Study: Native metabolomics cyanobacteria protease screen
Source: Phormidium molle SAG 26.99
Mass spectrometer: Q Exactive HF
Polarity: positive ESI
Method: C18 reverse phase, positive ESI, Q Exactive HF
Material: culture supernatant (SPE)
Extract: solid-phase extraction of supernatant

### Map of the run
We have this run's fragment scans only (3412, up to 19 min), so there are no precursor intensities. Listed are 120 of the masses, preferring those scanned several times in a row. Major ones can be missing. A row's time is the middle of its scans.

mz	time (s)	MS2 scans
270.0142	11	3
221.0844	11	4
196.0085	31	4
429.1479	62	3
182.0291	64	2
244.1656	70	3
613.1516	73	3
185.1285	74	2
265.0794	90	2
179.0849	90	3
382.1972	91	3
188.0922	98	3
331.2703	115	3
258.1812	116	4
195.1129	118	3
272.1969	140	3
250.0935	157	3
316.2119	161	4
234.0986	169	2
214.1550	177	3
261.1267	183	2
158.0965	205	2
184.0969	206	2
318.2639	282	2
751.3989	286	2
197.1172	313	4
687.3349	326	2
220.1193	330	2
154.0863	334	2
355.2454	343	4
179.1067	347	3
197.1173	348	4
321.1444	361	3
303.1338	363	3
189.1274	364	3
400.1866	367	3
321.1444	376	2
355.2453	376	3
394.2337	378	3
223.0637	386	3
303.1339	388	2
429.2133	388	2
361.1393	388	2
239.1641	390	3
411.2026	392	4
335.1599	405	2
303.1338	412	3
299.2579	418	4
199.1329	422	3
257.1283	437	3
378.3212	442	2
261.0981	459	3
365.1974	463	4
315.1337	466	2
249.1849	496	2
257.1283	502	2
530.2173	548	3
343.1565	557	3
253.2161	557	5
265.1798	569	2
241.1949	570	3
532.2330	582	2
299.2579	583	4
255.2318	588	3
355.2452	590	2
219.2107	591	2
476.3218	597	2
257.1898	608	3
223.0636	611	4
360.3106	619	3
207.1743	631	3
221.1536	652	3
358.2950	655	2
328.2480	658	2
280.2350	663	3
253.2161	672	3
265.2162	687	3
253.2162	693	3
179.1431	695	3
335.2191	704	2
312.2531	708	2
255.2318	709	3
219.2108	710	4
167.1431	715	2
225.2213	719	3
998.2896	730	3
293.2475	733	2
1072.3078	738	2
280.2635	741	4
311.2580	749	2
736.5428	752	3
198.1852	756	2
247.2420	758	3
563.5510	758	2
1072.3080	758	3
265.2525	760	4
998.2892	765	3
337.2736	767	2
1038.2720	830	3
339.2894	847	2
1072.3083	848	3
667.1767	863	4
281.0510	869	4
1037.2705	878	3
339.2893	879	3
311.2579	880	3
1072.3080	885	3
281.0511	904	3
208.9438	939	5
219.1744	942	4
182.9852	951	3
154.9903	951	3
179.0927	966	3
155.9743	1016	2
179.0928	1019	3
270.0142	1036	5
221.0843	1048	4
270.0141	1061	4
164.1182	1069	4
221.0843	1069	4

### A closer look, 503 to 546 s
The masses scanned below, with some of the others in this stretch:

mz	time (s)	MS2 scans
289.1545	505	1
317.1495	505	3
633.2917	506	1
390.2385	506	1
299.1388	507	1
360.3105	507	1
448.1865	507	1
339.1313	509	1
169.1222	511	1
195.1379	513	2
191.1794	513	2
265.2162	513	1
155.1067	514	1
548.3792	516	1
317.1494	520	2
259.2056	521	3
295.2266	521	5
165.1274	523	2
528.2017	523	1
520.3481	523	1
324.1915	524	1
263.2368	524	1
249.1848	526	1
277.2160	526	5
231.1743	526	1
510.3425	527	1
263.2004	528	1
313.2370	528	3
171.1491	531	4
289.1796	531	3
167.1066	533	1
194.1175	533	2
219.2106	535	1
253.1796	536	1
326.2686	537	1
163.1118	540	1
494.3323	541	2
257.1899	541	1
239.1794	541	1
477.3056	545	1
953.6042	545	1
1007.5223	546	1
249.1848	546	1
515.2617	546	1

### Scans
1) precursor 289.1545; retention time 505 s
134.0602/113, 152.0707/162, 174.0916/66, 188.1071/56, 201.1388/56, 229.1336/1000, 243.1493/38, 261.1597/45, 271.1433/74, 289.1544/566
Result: Composition C16H21N2O3+; not identified further. Confidence 1.00.
Peak formulas, by exact mass:
134.0602 C8H8NO+
152.0707 C8H10NO2+
174.0916 C11H12NO+
188.1071 C12H14NO+
201.1388 C13H17N2+ (loss of C3H4O3)
229.1336 C14H17N2O+ (loss of C2H4O2)
261.1597 C15H21N2O2+ (loss of CO)
289.1544 C16H21N2O3+ precursor

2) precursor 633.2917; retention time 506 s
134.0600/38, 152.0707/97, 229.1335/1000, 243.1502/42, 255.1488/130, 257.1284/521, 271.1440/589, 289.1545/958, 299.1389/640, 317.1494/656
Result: Composition C34H41N4O8+; not identified further. Confidence 0.94. Likely class: Tetrapyrroles and derivatives. This ion alone may not settle the call.
Peak formulas, by exact mass:
152.0707 C8H10NO2+
229.1335 C14H17N2O+
243.1502 C15H19N2O+
257.1284 C15H17N2O2+
271.1440 C16H19N2O2+
289.1545 C16H21N2O3+
299.1389 C17H19N2O3+

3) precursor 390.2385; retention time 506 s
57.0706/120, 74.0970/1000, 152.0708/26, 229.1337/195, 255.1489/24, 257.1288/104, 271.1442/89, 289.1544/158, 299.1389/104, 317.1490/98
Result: Small ions: 74.0970 C4H12N+. Formula candidates: C21H32N3O4+, score 0.39; C17H38NNaO5P+, score 0.08.

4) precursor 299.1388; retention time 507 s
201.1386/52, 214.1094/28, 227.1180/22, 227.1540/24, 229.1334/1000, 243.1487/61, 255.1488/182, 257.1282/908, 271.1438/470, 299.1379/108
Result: Composition C17H19N2O3+; not identified further. Confidence 0.98.
Peak formulas, by exact mass:
201.1386 C13H17N2+ (loss of C4H2O3)
229.1334 C14H17N2O+ (loss of C3H2O2)
257.1282 C15H17N2O2+ (loss of C2H2O)
271.1438 C16H19N2O2+ (loss of CO)
299.1379 C17H19N2O3+ precursor

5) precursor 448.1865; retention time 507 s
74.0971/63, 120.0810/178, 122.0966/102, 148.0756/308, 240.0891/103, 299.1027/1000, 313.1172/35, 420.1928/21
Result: Ion formula probably C25H26N3O5+. Confidence 0.73.
Peak formulas, by exact mass:
74.0971 C4H12N+
120.0810 C8H10N+
122.0966 C8H12N+
148.0756 C9H10NO+
240.0891 C14H12N2O2+•
299.1027 C16H15N2O4+

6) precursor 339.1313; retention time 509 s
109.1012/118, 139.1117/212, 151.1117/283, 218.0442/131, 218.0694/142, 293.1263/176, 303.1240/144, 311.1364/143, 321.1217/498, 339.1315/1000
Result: C17H20N2NaO4+; most likely C17H20N2O4 as [M+Na]+. No structure assigned. Confidence 0.80. Likely class: Tetrapyrroles and derivatives. This ion alone may not settle the call.
Peak formulas, by exact mass:
109.1012 C8H13+
139.1117 C9H15O+
151.1117 C10H15O+
218.0694 C11H10N2O3+•
293.1263 C16H18N2NaO2+ (loss of CH2O2)
321.1217 C17H18N2NaO3+ (loss of H2O)
339.1315 C17H20N2NaO4+ precursor

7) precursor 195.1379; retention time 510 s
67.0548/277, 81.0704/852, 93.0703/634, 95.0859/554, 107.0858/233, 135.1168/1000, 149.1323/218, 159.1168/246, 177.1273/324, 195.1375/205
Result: Composition C12H19O2+; not identified further. Confidence 1.00.
Peak formulas, by exact mass:
67.0548 C5H7+
81.0704 C6H9+
93.0703 C7H9+
95.0859 C7H11+
107.0858 C8H11+ (loss of C4H8O2)
135.1168 C10H15+ (loss of C2H4O2)
149.1323 C11H17+ (loss of CH2O2)
159.1168 C12H15+ (loss of 2 H2O)
177.1273 C12H17O+ (loss of H2O)
195.1375 C12H19O2+ precursor

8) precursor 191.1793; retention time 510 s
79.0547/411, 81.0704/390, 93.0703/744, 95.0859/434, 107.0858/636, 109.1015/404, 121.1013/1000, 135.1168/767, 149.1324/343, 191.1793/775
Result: Composition C14H23+; not identified further. Confidence 1.00.
Peak formulas, by exact mass:
79.0547 C6H7+
81.0704 C6H9+
93.0703 C7H9+ (loss of C7H14)
95.0859 C7H11+ (loss of C7H12)
107.0858 C8H11+ (loss of C6H12)
109.1015 C8H13+ (loss of C6H10)
121.1013 C9H13+ (loss of C5H10)
135.1168 C10H15+ (loss of C4H8)
149.1324 C11H17+ (loss of C3H6)
191.1793 C14H23+ precursor

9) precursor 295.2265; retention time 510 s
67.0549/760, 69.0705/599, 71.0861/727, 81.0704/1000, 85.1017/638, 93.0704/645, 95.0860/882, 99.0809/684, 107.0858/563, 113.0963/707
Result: Composition C18H31O3+; not identified further. Confidence 1.00.
Peak formulas, by exact mass:
67.0549 C5H7+
69.0705 C5H9+
71.0861 C5H11+
81.0704 C6H9+
85.1017 C6H13+
93.0704 C7H9+
95.0860 C7H11+
99.0809 C6H11O+
107.0858 C8H11+
113.0963 C7H13O+

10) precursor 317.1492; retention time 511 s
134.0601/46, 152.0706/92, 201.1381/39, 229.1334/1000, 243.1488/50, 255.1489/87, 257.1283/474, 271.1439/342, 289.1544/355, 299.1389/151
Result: C17H21N2O4+; most likely C17H20N2O4 as [M+H]+. No structure assigned. Confidence 0.86. Likely class: Tetrapyrroles and derivatives.
Possible structures for C17H20N2O4 [M+H]+ (probability):
CCC1=C(C)C(=O)NC1=Cc1[nH]c(C=O)c(CCC(=O)O)c1C (in silico): 11%
CCC1=C(C)C(=Cc2[nH]c(C=O)c(CCC(=O)O)c2C)NC1=O (in silico): 5%
not listed: 84%
Peak formulas, by exact mass:
134.0601 C8H8NO+
152.0706 C8H10NO2+
229.1334 C14H17N2O+ (loss of C3H4O3)
255.1489 C16H19N2O+ (loss of CH2O3)
257.1283 C15H17N2O2+ (loss of C2H4O2)
271.1439 C16H19N2O2+ (loss of CH2O2)
289.1544 C16H21N2O3+ (loss of CO)
299.1389 C17H19N2O3+ (loss of H2O)

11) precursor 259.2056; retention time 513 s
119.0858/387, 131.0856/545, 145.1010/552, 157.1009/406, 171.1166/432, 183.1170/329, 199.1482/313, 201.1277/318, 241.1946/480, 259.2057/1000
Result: Composition C18H27O+; not identified further. Confidence 1.00.
Peak formulas, by exact mass:
119.0858 C9H11+
131.0856 C10H11+
145.1010 C11H13+
157.1009 C12H13+
171.1166 C13H15+ (loss of C5H12O)
199.1482 C15H19+ (loss of C3H8O)
201.1277 C14H17O+ (loss of C4H10)
259.2057 C18H27O+ precursor

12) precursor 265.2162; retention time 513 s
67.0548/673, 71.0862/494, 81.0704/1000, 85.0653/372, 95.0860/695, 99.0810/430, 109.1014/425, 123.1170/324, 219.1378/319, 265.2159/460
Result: Composition C17H29O2+; not identified further. Confidence 1.00. Likely class: Fatty Acyls.
Peak formulas, by exact mass:
67.0548 C5H7+
71.0862 C5H11+
81.0704 C6H9+
85.0653 C5H9O+
95.0860 C7H11+
99.0810 C6H11O+
109.1014 C8H13+
123.1170 C9H15+
265.2159 C17H29O2+ precursor

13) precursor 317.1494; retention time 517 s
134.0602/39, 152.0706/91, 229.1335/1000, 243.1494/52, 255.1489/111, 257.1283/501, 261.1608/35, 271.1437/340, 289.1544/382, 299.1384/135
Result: C17H21N2O4+; most likely C17H20N2O4 as [M+H]+. No structure assigned. Confidence 0.86. Likely class: Tetrapyrroles and derivatives.
Possible structures for C17H20N2O4 [M+H]+ (probability):
CCC1=C(C)C(=O)NC1=Cc1[nH]c(C=O)c(CCC(=O)O)c1C (in silico): 11%
CCC1=C(C)C(=Cc2[nH]c(C=O)c(CCC(=O)O)c2C)NC1=O (in silico): 5%
not listed: 84%
Peak formulas, by exact mass:
152.0706 C8H10NO2+
229.1335 C14H17N2O+ (loss of C3H4O3)
243.1494 C15H19N2O+ (loss of C2H2O3)
255.1489 C16H19N2O+ (loss of CH2O3)
257.1283 C15H17N2O2+ (loss of C2H4O2)

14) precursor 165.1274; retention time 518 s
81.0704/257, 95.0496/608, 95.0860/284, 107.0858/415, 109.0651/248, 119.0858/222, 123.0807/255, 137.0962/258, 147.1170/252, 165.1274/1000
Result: Composition C11H17O+; not identified further. Confidence 1.00.
Peak formulas, by exact mass:
81.0704 C6H9+ (loss of C5H8O)
95.0496 C6H7O+ (loss of C5H10)
95.0860 C7H11+ (loss of C4H6O)
107.0858 C8H11+ (loss of C3H6O)
109.0651 C7H9O+ (loss of C4H8)
119.0858 C9H11+ (loss of C2H6O)
123.0807 C8H11O+ (loss of C3H6)
137.0962 C9H13O+ (loss of C2H4)
147.1170 C11H15+ (loss of H2O)
165.1274 C11H17O+ precursor

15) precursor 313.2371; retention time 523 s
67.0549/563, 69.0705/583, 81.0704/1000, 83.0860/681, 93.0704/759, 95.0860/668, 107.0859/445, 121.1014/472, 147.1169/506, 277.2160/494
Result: Composition C18H33O4+; not identified further. Confidence 1.00.
Peak formulas, by exact mass:
67.0549 C5H7+
69.0705 C5H9+
81.0704 C6H9+
83.0860 C6H11+
93.0704 C7H9+
95.0860 C7H11+
107.0859 C8H11+
121.1014 C9H13+
147.1169 C11H15+
277.2160 C18H29O2+ (loss of 2 H2O)

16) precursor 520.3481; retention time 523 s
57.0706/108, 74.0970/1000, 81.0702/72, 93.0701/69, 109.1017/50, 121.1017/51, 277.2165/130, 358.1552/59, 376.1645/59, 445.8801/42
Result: Formula candidates: C26H50NO9+, score 0.80. Assuming C26H50NO9+: peaks explained: 277.2165 C18H29O2+, 121.1017 C9H13+, 109.1017 C8H13+, 93.0701 C7H9+, 81.0702 C6H9+, 74.0970 C4H12N+, 57.0706 C4H9+.

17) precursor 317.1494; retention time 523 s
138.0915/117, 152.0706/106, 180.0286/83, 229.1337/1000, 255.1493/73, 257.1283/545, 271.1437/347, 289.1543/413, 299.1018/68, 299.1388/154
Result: C17H21N2O4+; most likely C17H20N2O4 as [M+H]+. No structure assigned. Confidence 0.85. Likely class: Tetrapyrroles and derivatives.
Possible structures for C17H20N2O4 [M+H]+ (probability):
CCC1=C(C)C(=O)NC1=Cc1[nH]c(C=O)c(CCC(=O)O)c1C (in silico): 11%
CCC1=C(C)C(=Cc2[nH]c(C=O)c(CCC(=O)O)c2C)NC1=O (in silico): 5%
not listed: 84%
Peak formulas, by exact mass:
138.0915 C8H12NO+
152.0706 C8H10NO2+
229.1337 C14H17N2O+ (loss of C3H4O3)
255.1493 C16H19N2O+ (loss of CH2O3)
257.1283 C15H17N2O2+ (loss of C2H4O2)

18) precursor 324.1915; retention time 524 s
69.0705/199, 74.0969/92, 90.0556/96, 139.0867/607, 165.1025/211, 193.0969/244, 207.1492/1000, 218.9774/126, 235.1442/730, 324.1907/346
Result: Ion formula probably C16H26N3O4+. Confidence 0.59.
Peak formulas, by exact mass:
69.0705 C5H9+
74.0969 C4H12N+
90.0556 C3H8NO2+
139.0867 C7H11N2O+
165.1025 C9H13N2O+
193.0969 C10H13N2O2+
207.1492 C12H19N2O+
235.1442 C13H19N2O2+ (loss of C3H7NO2)
324.1907 C16H26N3O4+ precursor

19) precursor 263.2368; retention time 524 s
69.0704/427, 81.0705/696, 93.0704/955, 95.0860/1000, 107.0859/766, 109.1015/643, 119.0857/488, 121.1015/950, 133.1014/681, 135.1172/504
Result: Composition C18H31O+; not identified further. Confidence 1.00.
Peak formulas, by exact mass:
69.0704 C5H9+
81.0705 C6H9+
93.0704 C7H9+
95.0860 C7H11+
107.0859 C8H11+
109.1015 C8H13+
119.0857 C9H11+
121.1015 C9H13+
133.1014 C10H13+
135.1172 C10H15+

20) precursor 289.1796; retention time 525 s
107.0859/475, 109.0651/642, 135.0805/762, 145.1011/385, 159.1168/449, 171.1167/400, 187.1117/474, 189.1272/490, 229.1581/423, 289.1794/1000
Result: Composition C18H25O3+; not identified further. Confidence 1.00.
Peak formulas, by exact mass:
107.0859 C8H11+
109.0651 C7H9O+
135.0805 C9H11O+
145.1011 C11H13+
159.1168 C12H15+
171.1167 C13H15+
187.1117 C13H15O+
189.1272 C13H17O+
289.1794 C18H25O3+ precursor

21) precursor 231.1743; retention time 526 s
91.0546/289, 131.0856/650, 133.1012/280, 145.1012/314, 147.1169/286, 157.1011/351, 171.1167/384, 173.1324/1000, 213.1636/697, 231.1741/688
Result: Composition C16H23O+; not identified further. Confidence 1.00.
Peak formulas, by exact mass:
91.0546 C7H7+
131.0856 C10H11+
133.1012 C10H13+ (loss of C6H10O)
145.1012 C11H13+ (loss of C5H10O)
147.1169 C11H15+ (loss of C5H8O)
157.1011 C12H13+ (loss of C4H10O)
171.1167 C13H15+ (loss of C3H8O)
173.1324 C13H17+ (loss of C3H6O)
213.1636 C16H21+ (loss of H2O)
231.1741 C16H23O+ precursor

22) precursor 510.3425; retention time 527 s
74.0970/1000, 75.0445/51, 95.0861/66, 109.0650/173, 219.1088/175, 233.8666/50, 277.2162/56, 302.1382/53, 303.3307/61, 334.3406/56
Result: Ion formula probably C28H48NO7+. Confidence 0.56.
Peak formulas, by exact mass:
74.0970 C4H12N+
75.0445 C3H7O2+
95.0861 C7H11+
109.0650 C7H9O+
277.2162 C18H29O2+

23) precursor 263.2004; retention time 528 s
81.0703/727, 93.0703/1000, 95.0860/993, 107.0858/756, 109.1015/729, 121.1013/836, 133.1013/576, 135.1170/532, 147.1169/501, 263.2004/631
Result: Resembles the [M+H]+ spectrum of FA 18:4 (m/z 277.2162); the precursor differs by -CH2. Ion C17H27O2+, neutral C17H26O2. Most simply one CH2 fewer (demethylated form or lower homolog), position undetermined. The link is tentative.
Peak formulas, by exact mass:
81.0703 C6H9+
93.0703 C7H9+
95.0860 C7H11+
107.0858 C8H11+
109.1015 C8H13+
121.1013 C9H13+
133.1013 C10H13+
135.1170 C10H15+
147.1169 C11H15+
263.2004 C17H27O2+ precursor

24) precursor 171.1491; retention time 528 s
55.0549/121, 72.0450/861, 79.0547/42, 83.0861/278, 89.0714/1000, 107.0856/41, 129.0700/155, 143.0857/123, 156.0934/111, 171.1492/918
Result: C9H19N2O+; most likely C9H18N2O as [M+H]+. No structure assigned. Confidence 0.90.
Possible structures for C9H18N2O [M+H]+ (probability):
3-Cyclohexyl-1,1-dimethylurea, CN(C)C(=O)NC1CCCCC1: 37%
not listed: 63%
Peak formulas, by exact mass:
55.0549 C4H7+
72.0450 C3H6NO+ (loss of C6H13N)
79.0547 C6H7+
83.0861 C6H11+ (loss of C3H8N2O)
89.0714 C3H9N2O+ (loss of C6H10)
107.0856 C8H11+
171.1492 C9H19N2O+ precursor

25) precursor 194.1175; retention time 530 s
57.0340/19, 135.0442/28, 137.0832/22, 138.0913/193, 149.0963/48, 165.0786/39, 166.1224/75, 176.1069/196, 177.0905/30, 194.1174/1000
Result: C11H16NO2+; most likely C11H15NO2 as [M+H]+. No structure assigned. Confidence 0.91.
Peak formulas, by exact mass:
57.0340 C3H5O+
135.0442 C8H7O2+ (loss of C3H9N)
137.0832 C8H11NO+•
138.0913 C8H12NO+ (loss of C3H4O)
149.0963 C10H13O+ (loss of CH3NO)
165.0786 C9H11NO2+•
166.1224 C10H16NO+ (loss of CO)
176.1069 C11H14NO+ (loss of H2O)
177.0905 C11H13O2+ (loss of NH3)
194.1174 C11H16NO2+ precursor

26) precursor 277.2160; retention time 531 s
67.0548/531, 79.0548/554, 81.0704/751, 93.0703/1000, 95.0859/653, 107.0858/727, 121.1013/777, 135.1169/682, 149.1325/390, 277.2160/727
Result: Composition C18H29O2+; not identified further. Confidence 1.00.
Peak formulas, by exact mass:
67.0548 C5H7+
79.0548 C6H7+
81.0704 C6H9+
93.0703 C7H9+
95.0859 C7H11+
107.0858 C8H11+
121.1013 C9H13+
135.1169 C10H15+
149.1325 C11H17+
277.2160 C18H29O2+ precursor

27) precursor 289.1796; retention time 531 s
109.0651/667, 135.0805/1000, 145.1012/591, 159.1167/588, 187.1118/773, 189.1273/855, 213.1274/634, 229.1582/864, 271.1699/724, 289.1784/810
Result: Mass differences fit H2O to 271.1699, C2H4O2 to 229.1582. Small ions: 145.1012 C11H13+, 135.0805 C9H11O+, 109.0651 C7H9O+.

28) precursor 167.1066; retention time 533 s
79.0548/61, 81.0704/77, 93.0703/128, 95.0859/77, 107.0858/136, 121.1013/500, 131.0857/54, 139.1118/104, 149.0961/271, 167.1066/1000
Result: C10H15O2+; most likely C10H14O2 as [M+H]+. No structure assigned. Confidence 0.94.
Peak formulas, by exact mass:
79.0548 C6H7+ (loss of C4H8O2)
81.0704 C6H9+ (loss of C4H6O2)
93.0703 C7H9+ (loss of C3H6O2)
95.0859 C7H11+ (loss of C3H4O2)
107.0858 C8H11+ (loss of C2H4O2)
121.1013 C9H13+ (loss of CH2O2)
131.0857 C10H11+ (loss of 2 H2O)
139.1118 C9H15O+ (loss of CO)
149.0961 C10H13O+ (loss of H2O)
167.1066 C10H15O2+ precursor

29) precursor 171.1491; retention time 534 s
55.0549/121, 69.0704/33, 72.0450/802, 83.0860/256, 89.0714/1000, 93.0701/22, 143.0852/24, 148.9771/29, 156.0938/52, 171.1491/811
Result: C9H19N2O+; most likely C9H18N2O as [M+H]+. No structure assigned. Confidence 0.90.
Possible structures for C9H18N2O [M+H]+ (probability):
3-Cyclohexyl-1,1-dimethylurea, CN(C)C(=O)NC1CCCCC1: 28%
not listed: 72%
Peak formulas, by exact mass:
55.0549 C4H7+
72.0450 C3H6NO+ (loss of C6H13N)
83.0860 C6H11+ (loss of C3H8N2O)
89.0714 C3H9N2O+ (loss of C6H10)
171.1491 C9H19N2O+ precursor

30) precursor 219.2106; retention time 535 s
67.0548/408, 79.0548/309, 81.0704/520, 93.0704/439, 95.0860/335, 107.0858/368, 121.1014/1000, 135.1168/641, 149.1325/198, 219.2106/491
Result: Composition C16H27+; not identified further. Confidence 1.00.
Peak formulas, by exact mass:
67.0548 C5H7+
79.0548 C6H7+
81.0704 C6H9+
93.0704 C7H9+
95.0860 C7H11+
107.0858 C8H11+
121.1014 C9H13+ (loss of C7H14)
135.1168 C10H15+ (loss of C6H12)
149.1325 C11H17+ (loss of C5H10)
219.2106 C16H27+ precursor

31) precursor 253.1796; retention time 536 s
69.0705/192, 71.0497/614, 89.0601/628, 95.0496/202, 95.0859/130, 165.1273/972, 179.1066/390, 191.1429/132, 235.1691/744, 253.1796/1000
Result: C15H25O3+; most likely C15H24O3 as [M+H]+. No structure assigned. Confidence 0.90.
Peak formulas, by exact mass:
69.0705 C5H9+
71.0497 C4H7O+
95.0496 C6H7O+
95.0859 C7H11+
165.1273 C11H17O+ (loss of C4H8O2)
179.1066 C11H15O2+ (loss of C4H10O)
191.1429 C13H19O+ (loss of C2H6O2)
235.1691 C15H23O2+ (loss of H2O)
253.1796 C15H25O3+ precursor

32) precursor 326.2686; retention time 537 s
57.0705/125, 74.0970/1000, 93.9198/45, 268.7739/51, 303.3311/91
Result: Composition C19H36NO3+; not identified further. Confidence 0.98.
Peak formulas, by exact mass:
57.0705 C4H9+
74.0970 C4H12N+

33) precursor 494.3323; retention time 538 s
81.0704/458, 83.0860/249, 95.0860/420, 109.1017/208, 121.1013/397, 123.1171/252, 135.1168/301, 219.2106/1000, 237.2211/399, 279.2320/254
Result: Small ions: 135.1168 C10H15+, 123.1171 C9H15+, 121.1013 C9H13+, 109.1017 C8H13+, 95.0860 C7H11+, 83.0860 C6H11+, 81.0704 C6H9+.

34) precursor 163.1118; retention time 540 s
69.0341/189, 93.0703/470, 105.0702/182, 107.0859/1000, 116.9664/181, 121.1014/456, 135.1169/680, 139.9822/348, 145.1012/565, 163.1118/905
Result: Composition C11H15O+; not identified further. Confidence 1.00.
Peak formulas, by exact mass:
69.0341 C4H5O+ (loss of C7H10)
93.0703 C7H9+ (loss of C4H6O)
105.0702 C8H9+ (loss of C3H6O)
107.0859 C8H11+ (loss of C3H4O)
121.1014 C9H13+ (loss of C2H2O)
135.1169 C10H15+ (loss of CO)
145.1012 C11H13+ (loss of H2O)
163.1118 C11H15O+ precursor

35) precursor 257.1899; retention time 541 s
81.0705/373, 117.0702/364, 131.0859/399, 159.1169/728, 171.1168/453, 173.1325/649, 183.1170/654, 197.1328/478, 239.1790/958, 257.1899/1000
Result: Composition C18H25O+; not identified further. Confidence 1.00.
Peak formulas, by exact mass:
81.0705 C6H9+
117.0702 C9H9+
131.0859 C10H11+
159.1169 C12H15+ (loss of C6H10O)
171.1168 C13H15+ (loss of C5H10O)
173.1325 C13H17+ (loss of C5H8O)
183.1170 C14H15+ (loss of C4H10O)
197.1328 C15H17+ (loss of C3H8O)
257.1899 C18H25O+ precursor

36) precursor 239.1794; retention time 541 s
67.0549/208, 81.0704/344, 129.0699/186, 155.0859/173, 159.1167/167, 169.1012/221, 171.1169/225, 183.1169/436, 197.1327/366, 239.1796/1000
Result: Composition C18H23+; not identified further. Confidence 0.98.
Peak formulas, by exact mass:
67.0549 C5H7+
81.0704 C6H9+
129.0699 C10H9+
155.0859 C12H11+ (loss of C6H12)
159.1167 C12H15+ (loss of C6H8)
169.1012 C13H13+ (loss of C5H10)
171.1169 C13H15+ (loss of C5H8)
183.1169 C14H15+ (loss of C4H8)
197.1327 C15H17+ (loss of C3H6)
239.1796 C18H23+ precursor

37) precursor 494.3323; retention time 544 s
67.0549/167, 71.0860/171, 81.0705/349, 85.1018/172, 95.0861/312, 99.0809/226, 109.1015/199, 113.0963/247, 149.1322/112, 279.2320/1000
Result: Ion formula probably C24H48NO9+. This ion alone may not settle the call. Confidence 0.80.
Peak formulas, by exact mass:
67.0549 C5H7+
71.0860 C5H11+
81.0705 C6H9+
85.1018 C6H13+
95.0861 C7H11+
99.0809 C6H11O+
109.1015 C8H13+
113.0963 C7H13O+
149.1322 C11H17+

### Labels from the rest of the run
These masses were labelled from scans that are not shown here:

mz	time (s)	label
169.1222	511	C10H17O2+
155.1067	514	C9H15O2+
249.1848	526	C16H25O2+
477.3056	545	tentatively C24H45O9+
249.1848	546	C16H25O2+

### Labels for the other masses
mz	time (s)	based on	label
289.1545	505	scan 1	C16H21N2O3+
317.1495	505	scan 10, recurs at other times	probably C17H20N2O4 [M+H]+ (perhaps background, or a peak's tail)
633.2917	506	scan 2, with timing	probably [2M+H]+ of the molecule that gives 339.1313 (C17H20N2O4)
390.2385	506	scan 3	unknown
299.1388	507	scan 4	C17H19N2O3+
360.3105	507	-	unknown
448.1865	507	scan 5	tentatively C25H26N3O5+
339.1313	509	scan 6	probably C17H20N2O4 [M+Na]+
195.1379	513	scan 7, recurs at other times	C12H19O2+ (perhaps background, or a peak's tail)
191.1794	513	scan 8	C14H23+
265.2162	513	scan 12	C17H29O2+
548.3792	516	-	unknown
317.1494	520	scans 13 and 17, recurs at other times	probably C17H20N2O4 [M+H]+ (perhaps background, or a peak's tail)
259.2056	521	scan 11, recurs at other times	C18H27O+ (perhaps background, or a peak's tail)
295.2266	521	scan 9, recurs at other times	C18H31O3+ (perhaps background, or a peak's tail)
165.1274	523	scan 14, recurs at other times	C11H17O+ (perhaps background, or a peak's tail)
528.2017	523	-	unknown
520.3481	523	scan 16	unknown
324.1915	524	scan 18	tentatively C16H26N3O4+
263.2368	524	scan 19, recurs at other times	C18H31O+ (perhaps background, or a peak's tail)
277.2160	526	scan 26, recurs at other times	C18H29O2+ (perhaps background, or a peak's tail)
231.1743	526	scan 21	C16H23O+
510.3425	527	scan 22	tentatively C28H48NO7+
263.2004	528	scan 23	probably C17H26O2 [M+H]+
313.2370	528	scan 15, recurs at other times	C18H33O4+ (perhaps background, or a peak's tail)
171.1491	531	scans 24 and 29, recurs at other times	probably C9H18N2O [M+H]+ (perhaps background, or a peak's tail)
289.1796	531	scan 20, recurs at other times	C18H25O3+ (perhaps background, or a peak's tail)
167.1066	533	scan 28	probably C10H14O2 [M+H]+
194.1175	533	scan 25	probably C11H15NO2 [M+H]+
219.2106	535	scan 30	C16H27+
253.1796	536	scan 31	probably C15H24O3 [M+H]+
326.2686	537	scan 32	C19H36NO3+
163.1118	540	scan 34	C11H15O+
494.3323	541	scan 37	tentatively C24H48NO9+
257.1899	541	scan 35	C18H25O+
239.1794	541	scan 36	C18H23+
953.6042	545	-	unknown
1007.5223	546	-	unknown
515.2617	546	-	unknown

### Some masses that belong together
- At 509 s, 2 masses probably come from one molecule, C17H20N2O4: 339.1313 [M+Na]+ and 633.2917 [2M+H]+.